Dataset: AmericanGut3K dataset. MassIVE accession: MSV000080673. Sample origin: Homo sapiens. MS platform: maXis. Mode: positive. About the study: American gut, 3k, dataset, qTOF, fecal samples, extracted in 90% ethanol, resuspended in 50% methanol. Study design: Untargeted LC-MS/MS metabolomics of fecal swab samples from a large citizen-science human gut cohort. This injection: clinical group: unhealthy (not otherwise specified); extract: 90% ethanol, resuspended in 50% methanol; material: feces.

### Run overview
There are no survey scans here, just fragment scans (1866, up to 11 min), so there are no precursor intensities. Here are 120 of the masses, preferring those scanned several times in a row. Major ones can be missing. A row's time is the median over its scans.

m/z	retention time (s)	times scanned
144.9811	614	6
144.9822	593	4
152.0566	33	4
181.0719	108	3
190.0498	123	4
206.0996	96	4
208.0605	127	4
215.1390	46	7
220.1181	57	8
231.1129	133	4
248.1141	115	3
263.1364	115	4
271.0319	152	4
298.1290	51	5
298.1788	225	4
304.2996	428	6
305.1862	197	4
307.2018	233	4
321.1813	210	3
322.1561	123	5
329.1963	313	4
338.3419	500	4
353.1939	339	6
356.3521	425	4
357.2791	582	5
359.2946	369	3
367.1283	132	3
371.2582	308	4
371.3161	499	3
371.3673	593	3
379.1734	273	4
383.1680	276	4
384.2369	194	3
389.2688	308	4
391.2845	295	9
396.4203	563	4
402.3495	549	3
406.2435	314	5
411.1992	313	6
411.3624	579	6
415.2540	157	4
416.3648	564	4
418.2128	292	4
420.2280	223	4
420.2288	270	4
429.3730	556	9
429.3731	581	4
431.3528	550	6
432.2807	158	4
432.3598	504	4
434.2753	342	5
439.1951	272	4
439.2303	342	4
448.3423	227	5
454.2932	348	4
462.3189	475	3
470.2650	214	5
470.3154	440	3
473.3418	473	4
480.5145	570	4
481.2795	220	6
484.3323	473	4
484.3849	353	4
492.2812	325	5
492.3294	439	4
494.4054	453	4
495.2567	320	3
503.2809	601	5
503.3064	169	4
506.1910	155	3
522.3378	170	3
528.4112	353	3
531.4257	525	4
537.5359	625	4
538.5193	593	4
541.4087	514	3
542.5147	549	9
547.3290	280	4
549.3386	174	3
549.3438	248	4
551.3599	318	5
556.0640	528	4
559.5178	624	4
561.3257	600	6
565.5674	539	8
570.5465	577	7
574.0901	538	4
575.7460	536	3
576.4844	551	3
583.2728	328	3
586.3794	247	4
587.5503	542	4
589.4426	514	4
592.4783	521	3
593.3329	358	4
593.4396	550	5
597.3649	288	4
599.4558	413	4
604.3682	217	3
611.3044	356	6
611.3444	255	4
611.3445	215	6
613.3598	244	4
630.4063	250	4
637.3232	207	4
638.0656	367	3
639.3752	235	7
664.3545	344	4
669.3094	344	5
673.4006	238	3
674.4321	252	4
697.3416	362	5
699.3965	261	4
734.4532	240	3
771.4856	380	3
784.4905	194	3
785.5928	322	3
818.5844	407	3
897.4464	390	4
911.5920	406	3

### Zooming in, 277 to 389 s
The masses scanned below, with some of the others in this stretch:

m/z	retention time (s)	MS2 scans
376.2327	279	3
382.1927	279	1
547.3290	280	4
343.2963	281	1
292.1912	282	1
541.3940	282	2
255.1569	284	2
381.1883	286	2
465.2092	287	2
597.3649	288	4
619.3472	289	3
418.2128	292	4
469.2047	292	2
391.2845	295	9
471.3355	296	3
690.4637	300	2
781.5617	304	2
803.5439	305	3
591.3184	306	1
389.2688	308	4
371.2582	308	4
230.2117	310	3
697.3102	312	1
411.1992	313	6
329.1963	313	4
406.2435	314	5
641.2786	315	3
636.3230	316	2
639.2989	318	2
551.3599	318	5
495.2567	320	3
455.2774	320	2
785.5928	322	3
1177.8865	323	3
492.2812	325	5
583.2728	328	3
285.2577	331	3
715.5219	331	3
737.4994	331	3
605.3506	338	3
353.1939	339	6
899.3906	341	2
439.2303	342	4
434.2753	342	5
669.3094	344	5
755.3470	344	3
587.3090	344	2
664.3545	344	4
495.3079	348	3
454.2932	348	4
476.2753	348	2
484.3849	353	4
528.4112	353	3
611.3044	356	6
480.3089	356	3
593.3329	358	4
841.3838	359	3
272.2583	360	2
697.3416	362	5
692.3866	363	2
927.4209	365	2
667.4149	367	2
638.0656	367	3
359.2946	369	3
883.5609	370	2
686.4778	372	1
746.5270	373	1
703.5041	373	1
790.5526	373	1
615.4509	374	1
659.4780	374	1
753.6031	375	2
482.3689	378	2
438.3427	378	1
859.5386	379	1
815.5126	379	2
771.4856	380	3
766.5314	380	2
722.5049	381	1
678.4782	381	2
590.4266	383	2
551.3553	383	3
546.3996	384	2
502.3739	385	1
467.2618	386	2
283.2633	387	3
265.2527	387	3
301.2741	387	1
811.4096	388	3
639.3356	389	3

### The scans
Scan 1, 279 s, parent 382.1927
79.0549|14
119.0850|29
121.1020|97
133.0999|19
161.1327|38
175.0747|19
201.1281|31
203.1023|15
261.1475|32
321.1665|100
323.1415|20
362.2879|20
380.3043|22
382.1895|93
Best ion formula, uncertain: C18H30NaO7+. The selected precursor is its M+1 isotope peak.

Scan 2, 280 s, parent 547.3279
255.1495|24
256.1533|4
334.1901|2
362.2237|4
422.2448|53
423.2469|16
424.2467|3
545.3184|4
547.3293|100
C32H43N4O4+; most likely C32H42N4O4 as [M+H]+. No structure assigned. Estimated probability 0.78. Likely class: Tetrapyrroles and derivatives.
Peaks:
255.1495: C16H19N2O+
334.1901: C21H24N3O+
422.2448: C27H34O4+•
547.3293: C32H43N4O4+ precursor

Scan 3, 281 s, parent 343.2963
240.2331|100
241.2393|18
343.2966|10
Best ion formula, uncertain: C19H39N2O3+.

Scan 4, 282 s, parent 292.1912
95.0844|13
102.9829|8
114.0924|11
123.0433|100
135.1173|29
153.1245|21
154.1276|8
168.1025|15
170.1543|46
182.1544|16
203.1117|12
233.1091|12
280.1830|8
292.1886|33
Best ion formula, uncertain: C17H26NO3+. This scan alone may not settle the call. Estimated probability 0.85.
Peaks:
95.0844: C7H11+
123.0433: C7H7O2+
135.1173: C10H15+
168.1025: C9H14NO2+
170.1543: C10H20NO+
182.1544: C11H20NO+
292.1886: C17H26NO3+ precursor
Possible structures for C17H25NO3 [M+H]+ (probability):
N-[(3,4-dihydroxyphenyl)methyl]-8-methylnon-6-enamide, CC(C)C=CCCCCC(=O)NCc1ccc(O)c(O)c1 0.11
C=C(C)CCCCCCC(=O)NCc1ccc(O)c(O)c1 (in silico) 0.03
other 0.86

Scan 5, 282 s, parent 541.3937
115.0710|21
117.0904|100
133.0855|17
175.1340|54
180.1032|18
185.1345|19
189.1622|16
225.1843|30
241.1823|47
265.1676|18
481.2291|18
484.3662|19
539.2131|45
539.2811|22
Ion formula C27H57O10+; adduct and structure open. This scan alone may not settle the call. Some main peaks are unassigned, so the spectrum may be mixed.

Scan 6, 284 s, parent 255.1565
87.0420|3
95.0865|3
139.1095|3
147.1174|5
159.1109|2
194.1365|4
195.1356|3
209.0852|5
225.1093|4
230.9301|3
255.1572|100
Best ion formula, uncertain: C12H24NaO4+.

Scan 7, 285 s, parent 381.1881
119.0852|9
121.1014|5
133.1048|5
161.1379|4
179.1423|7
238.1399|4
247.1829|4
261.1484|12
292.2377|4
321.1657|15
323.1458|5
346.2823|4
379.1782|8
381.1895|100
Ion formula C18H30NaO7+; adduct and structure open. This scan alone may not settle the call.

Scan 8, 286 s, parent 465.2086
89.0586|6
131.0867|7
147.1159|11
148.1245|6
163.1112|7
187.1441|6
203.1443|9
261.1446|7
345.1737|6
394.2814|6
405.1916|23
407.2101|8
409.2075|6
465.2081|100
Best ion formula, uncertain: C22H34NaO9+. This scan alone may not settle the call.

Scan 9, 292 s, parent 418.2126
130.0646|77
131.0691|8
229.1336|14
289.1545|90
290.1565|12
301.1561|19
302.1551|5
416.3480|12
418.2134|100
C25H28N3O3+; most likely C25H27N3O3 as [M+H]+. No structure assigned. Estimated probability 0.87.
Peaks:
130.0646: C9H8N+
229.1336: C14H17N2O+
289.1545: C16H21N2O3+
301.1561: C20H19N3+•
418.2134: C25H28N3O3+ precursor

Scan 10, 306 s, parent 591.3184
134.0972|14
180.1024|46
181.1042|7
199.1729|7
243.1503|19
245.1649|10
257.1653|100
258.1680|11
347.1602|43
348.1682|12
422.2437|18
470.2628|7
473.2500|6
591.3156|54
C33H43N4O6+; most likely C33H42N4O6 as [M+H]+. No structure assigned. Estimated probability 0.88. Likely class: Tetrapyrroles and derivatives.
Peaks:
134.0972: C9H12N+
180.1024: C10H14NO2+
245.1649: C15H21N2O+
257.1653: C16H21N2O+
347.1602: C18H23N2O5+
348.1682: C18H24N2O5+•
422.2437: C25H32N3O3+

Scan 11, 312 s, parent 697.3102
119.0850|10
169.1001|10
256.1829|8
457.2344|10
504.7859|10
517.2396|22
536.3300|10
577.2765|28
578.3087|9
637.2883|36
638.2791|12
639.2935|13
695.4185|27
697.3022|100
Losses from the precursor: C2H4O2 to 637.2883. By mass alone: 119.0850 C9H11+.

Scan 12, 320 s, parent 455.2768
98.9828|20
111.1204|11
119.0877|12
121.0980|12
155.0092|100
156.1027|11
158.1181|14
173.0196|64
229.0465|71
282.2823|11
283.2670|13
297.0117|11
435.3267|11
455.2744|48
Best ion formula, uncertain: C21H44O8P+. This scan alone may not settle the call.

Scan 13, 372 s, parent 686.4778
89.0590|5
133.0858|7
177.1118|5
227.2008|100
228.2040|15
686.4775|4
By mass alone: 133.0858 C6H13O3+. Candidate ion formulas, none certain: C44H64NO5+ 0.58.

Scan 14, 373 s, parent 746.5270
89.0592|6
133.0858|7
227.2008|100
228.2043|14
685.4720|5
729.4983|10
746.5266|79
[M+NH4]+ of C36H72O14; probably CCCCCCCCCCCC(=O)OCCOCCOCCOCCOCCOCCOCCOCCOCCOCCOCCOCCO or a near isomer. Estimated probability 0.72. Likely class: Fatty Acyls.
Peaks:
89.0592: C4H9O2+
133.0858: C6H13O3+
227.2008: C14H27O2+
685.4720: C34H69O13+
729.4983: C36H73O14+
746.5266: C36H76NO14+ precursor

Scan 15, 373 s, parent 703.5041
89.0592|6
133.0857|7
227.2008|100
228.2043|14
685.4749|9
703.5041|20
C34H72NO13+; most likely C34H68O13 as [M+NH4]+. No structure assigned. The selected precursor is its M+1 isotope peak. Estimated probability 0.72.

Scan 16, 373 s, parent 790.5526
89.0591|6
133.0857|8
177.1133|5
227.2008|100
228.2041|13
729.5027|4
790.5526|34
[M+NH4]+ of C38H76O15; probably CCCCCCCCCCCC(=O)OCCOCCOCCOCCOCCOCCOCCOCCOCCOCCOCCOCCOCCO or a near isomer. Estimated probability 0.73. Likely class: Fatty Acyls.
Peaks:
89.0591: C4H9O2+
133.0857: C6H13O3+
227.2008: C14H27O2+
790.5526: C38H80NO15+ precursor

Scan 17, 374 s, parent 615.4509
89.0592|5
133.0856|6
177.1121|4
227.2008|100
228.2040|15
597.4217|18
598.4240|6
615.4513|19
By mass alone: 133.0856 C6H13O3+, 89.0592 C4H9O2+. Candidate ion formulas, none certain: C32H63N4O5S+ 0.09.

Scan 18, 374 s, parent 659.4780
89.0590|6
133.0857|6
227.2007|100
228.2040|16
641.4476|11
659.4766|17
By mass alone: 133.0857 C6H13O3+. Candidate ion formulas, none certain: C34H67N4O6S+ 0.44.

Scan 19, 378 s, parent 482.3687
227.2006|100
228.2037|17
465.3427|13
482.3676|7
[M+NH4]+ of C24H48O8; probably CCCCCCCCCCCC(=O)OCCOCCOCCOCCOCCOCCO or a near isomer. Estimated probability 0.77. Likely class: Fatty Acyls.
Peaks:
227.2006: C14H27O2+
465.3427: C24H49O8+
482.3676: C24H52NO8+ precursor

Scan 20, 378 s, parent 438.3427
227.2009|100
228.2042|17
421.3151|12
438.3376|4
[M+NH4]+ of C22H44O7; probably CCCCCCCCCCCC(=O)OCCOCCOCCOCCOCCO or a near isomer. Estimated probability 0.75. Likely class: Fatty Acyls.
Peaks:
227.2009: C14H27O2+
421.3151: C22H45O7+
438.3376: C22H48NO7+ precursor

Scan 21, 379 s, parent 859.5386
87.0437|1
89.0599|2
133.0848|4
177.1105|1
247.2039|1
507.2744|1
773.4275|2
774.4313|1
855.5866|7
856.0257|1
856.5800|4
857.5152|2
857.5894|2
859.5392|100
Best ion formula, uncertain: C43H80NaO15+. This scan alone may not settle the call.

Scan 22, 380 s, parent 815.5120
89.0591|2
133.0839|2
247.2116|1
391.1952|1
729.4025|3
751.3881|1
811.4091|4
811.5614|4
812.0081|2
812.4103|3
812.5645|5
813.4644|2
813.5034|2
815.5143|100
Best ion formula, uncertain: C41H76NaO14+. This ion alone may not settle the call.

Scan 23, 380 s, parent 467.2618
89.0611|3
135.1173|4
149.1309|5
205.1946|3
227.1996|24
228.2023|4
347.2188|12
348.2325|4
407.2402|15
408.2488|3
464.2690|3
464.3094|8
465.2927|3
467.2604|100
Best ion formula, uncertain: C23H40NaO8+. Estimated probability 0.57.
Peaks:
135.1173: C10H15+
205.1946: C15H25+
227.1996: C14H27O2+
347.2188: C19H32NaO4+
407.2402: C21H36NaO6+
467.2604: C23H40NaO8+ precursor

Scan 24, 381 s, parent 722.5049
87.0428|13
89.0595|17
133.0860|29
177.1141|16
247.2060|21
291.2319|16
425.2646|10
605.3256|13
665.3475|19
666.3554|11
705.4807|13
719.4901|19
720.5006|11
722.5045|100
Ion formula C37H72NO12+; adduct and structure open.

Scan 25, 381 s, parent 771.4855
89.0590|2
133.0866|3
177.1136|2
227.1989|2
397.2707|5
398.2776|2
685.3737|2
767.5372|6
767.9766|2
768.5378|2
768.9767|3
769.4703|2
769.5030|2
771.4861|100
Best ion formula, uncertain: C39H72NaO13+. This scan alone may not settle the call.

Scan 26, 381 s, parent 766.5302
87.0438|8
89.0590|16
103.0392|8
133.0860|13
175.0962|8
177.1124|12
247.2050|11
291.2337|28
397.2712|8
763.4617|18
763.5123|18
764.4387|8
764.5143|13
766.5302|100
Best ion formula, uncertain: C39H76NO13+.

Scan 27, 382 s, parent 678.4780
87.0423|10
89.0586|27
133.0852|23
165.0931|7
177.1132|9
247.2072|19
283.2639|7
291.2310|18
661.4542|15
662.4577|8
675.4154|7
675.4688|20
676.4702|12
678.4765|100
Ion formula C35H68NO11+; adduct and structure open. This scan alone may not settle the call.

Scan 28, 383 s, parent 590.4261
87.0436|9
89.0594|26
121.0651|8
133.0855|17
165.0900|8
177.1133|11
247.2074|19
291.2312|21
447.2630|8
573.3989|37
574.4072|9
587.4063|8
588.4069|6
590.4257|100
C31H60NO9+; most likely C31H56O9 as [M+NH4]+. No structure assigned. Estimated probability 0.77.
Peaks:
87.0436: C4H7O2+
121.0651: C8H9O+
165.0900: C10H13O2+
291.2312: C19H31O2+
573.3989: C31H57O9+
590.4257: C31H60NO9+ precursor
Possible structures for C31H56O9 [M+NH4]+ (probability):
CCCCCCC(C)(C)c1ccc(OCCOCCOCCOCCOCCOCCOCCOCCO)cc1 0.19
CCCCCCCCCc1ccc(OCCOCCOCCOCCOCCOCCOCCOCCO)cc1 0.18
other 0.63

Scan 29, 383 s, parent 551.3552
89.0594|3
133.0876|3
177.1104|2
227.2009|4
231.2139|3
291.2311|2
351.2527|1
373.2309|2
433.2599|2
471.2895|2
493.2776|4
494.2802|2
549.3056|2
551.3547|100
Ion formula C29H52NaO8+; adduct and structure open. This ion alone may not settle the call.

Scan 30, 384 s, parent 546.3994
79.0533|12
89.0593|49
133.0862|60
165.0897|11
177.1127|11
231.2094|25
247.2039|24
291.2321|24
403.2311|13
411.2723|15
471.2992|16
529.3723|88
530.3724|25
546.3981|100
C29H56NO8+; most likely C29H52O8 as [M+NH4]+. No structure assigned. Estimated probability 0.87.
Peaks:
79.0533: C6H7+
231.2094: C17H27+
291.2321: C19H31O2+
403.2311: C20H35O8+
529.3723: C29H53O8+
546.3981: C29H56NO8+ precursor
Possible structures for C29H52O8 [M+NH4]+ (probability):
CCCCCCC(C)(C)c1ccc(OCCOCCOCCOCCOCCOCCOCCO)cc1 0.21
CCCCCCCCCc1ccc(OCCOCCOCCOCCOCCOCCOCCO)cc1 0.12
other 0.67

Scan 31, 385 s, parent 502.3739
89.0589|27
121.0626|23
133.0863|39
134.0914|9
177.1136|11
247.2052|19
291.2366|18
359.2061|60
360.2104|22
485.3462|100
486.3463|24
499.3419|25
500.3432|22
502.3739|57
C27H52NO7+; most likely C27H48O7 as [M+NH4]+. No structure assigned. Estimated probability 0.80.
Peaks:
247.2052: C17H27O+
359.2061: C18H31O7+
485.3462: C27H49O7+
502.3739: C27H52NO7+ precursor
Possible structures for C27H48O7 [M+NH4]+ (probability):
CCCCCCC(C)(C)c1ccc(OCCOCCOCCOCCOCCOCCO)cc1 0.50
other 0.50

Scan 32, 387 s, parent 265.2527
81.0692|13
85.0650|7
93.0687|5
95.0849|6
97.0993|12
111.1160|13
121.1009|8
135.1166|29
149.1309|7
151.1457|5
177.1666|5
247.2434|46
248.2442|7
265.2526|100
Ion formula C18H33O+; adduct and structure open.

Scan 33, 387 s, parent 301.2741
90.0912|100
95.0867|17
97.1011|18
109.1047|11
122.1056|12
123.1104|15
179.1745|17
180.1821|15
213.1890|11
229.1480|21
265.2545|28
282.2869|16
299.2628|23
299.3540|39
Best ion formula, uncertain: C18H37O3+. This scan alone may not settle the call.

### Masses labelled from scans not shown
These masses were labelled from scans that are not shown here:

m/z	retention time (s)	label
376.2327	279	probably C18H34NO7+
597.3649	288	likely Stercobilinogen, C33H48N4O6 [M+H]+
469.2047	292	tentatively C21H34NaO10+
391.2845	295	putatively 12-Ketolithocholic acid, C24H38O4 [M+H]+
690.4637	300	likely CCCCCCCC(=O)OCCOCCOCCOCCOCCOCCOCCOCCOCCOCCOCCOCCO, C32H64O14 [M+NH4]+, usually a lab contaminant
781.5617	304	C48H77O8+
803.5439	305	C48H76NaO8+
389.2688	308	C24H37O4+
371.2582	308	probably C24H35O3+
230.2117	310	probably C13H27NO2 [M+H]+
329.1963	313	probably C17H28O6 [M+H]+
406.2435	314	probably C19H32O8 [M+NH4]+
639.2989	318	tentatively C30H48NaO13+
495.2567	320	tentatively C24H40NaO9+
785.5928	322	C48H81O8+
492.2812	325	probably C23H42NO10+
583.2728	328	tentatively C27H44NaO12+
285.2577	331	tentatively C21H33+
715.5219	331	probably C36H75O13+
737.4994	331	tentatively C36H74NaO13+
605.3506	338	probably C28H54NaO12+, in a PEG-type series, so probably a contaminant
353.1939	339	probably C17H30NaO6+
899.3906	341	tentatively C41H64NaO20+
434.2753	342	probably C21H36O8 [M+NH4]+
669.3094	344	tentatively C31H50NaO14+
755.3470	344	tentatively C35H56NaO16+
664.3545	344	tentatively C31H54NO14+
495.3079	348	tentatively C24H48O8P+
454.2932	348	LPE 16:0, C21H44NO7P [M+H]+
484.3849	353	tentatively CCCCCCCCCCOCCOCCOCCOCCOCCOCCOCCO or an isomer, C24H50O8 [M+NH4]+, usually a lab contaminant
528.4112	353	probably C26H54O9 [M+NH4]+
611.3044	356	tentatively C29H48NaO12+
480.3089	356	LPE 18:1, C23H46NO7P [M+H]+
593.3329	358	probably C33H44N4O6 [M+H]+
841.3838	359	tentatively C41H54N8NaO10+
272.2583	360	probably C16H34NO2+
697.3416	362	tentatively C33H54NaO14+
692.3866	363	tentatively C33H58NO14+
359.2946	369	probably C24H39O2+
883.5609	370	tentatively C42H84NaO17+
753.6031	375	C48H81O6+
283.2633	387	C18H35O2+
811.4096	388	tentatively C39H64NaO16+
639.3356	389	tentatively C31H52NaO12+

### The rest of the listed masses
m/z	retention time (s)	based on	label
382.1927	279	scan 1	perhaps an isotope peak of C18H30NaO7+
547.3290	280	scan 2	probably C32H42N4O4 [M+H]+
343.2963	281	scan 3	tentatively C19H39N2O3+
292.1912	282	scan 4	tentatively C17H26NO3+
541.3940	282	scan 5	probably C27H57O10+ (the spectrum may be mixed)
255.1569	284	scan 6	tentatively C12H24NaO4+
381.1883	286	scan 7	probably C18H30NaO7+
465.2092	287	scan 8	tentatively C22H34NaO9+
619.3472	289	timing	probably [M+Na]+ of the molecule that gives 597.3649 (likely Stercobilinogen)
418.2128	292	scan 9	probably C25H27N3O3 [M+H]+
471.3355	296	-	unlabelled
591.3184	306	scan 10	probably C33H42N4O6 [M+H]+
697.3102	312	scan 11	unlabelled
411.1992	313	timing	probably [M+Na]+ of the molecule that gives 406.2435 (C19H32O8)
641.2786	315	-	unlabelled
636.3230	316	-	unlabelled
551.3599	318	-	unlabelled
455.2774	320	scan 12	tentatively C21H44O8P+
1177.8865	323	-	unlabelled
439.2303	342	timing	probably [M+Na]+ of the molecule that gives 434.2753 (C21H36O8)
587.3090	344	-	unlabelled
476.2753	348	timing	probably [M+Na]+ of the molecule that gives 454.2932 (LPE 16:0)
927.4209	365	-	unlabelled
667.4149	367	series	likely a PEG-type polymer or detergent, one of a series 44.026 Da apart in neutral mass
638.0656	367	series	likely a PEG-type polymer or detergent, one of a series 44.026 Da apart in neutral mass
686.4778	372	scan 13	unlabelled
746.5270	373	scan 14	likely CCCCCCCCCCCC(=O)OCCOCCOCCOCCOCCOCCOCCOCCOCCOCCOCCOCCO or an isomer, C36H72O14 [M+NH4]+, usually a lab contaminant
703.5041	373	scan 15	perhaps an isotope peak of C34H72NO13+
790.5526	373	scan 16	likely CCCCCCCCCCCC(=O)OCCOCCOCCOCCOCCOCCOCCOCCOCCOCCOCCOCCOCCO or an isomer, C38H76O15 [M+NH4]+, usually a lab contaminant
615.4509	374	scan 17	unlabelled
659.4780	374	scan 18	unlabelled
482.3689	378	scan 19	likely CCCCCCCCCCCC(=O)OCCOCCOCCOCCOCCOCCO or an isomer, C24H48O8 [M+NH4]+, usually a lab contaminant
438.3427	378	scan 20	likely CCCCCCCCCCCC(=O)OCCOCCOCCOCCOCCO or an isomer, C22H44O7 [M+NH4]+, usually a lab contaminant
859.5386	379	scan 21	tentatively C43H80NaO15+
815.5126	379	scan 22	tentatively C41H76NaO14+
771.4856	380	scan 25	tentatively C39H72NaO13+
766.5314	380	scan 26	tentatively C39H76NO13+, in a PEG-type series, so probably a contaminant
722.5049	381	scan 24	probably C37H72NO12+, in a PEG-type series, so probably a contaminant
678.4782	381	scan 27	probably C35H68NO11+, in a PEG-type series, so probably a contaminant
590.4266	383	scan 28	probably C31H56O9 [M+NH4]+, in a PEG-type series, so probably a contaminant
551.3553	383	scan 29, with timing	probably [M+Na]+ of the molecule that gives 546.3996 (C29H52O8), in a PEG-type series, so probably a contaminant
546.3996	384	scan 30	probably C29H52O8 [M+NH4]+, in a PEG-type series, so probably a contaminant
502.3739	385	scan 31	probably C27H48O7 [M+NH4]+, in a PEG-type series, so probably a contaminant
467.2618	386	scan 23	tentatively C23H40NaO8+
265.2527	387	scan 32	probably C18H33O+
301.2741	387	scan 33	tentatively C18H37O3+

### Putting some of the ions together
- At 288 s, 2 masses probably come from one molecule, likely Stercobilinogen (C33H48N4O6): 597.3649 [M+H]+ and 619.3472 [M+Na]+.
- At 314 s, 2 masses probably come from one molecule, C19H32O8: 406.2435 [M+NH4]+ and 411.1992 [M+Na]+.
- At 342 s, 2 masses probably come from one molecule, C21H36O8: 434.2753 [M+NH4]+ and 439.2303 [M+Na]+.
- At 348 s, 2 masses probably come from one molecule, LPE 16:0 (C21H44NO7P): 454.2932 [M+H]+ and 476.2753 [M+Na]+.
- At 384 s, 2 masses probably come from one molecule, C29H52O8, in a PEG-type series, so probably a contaminant: 546.3996 [M+NH4]+ and 551.3553 [M+Na]+.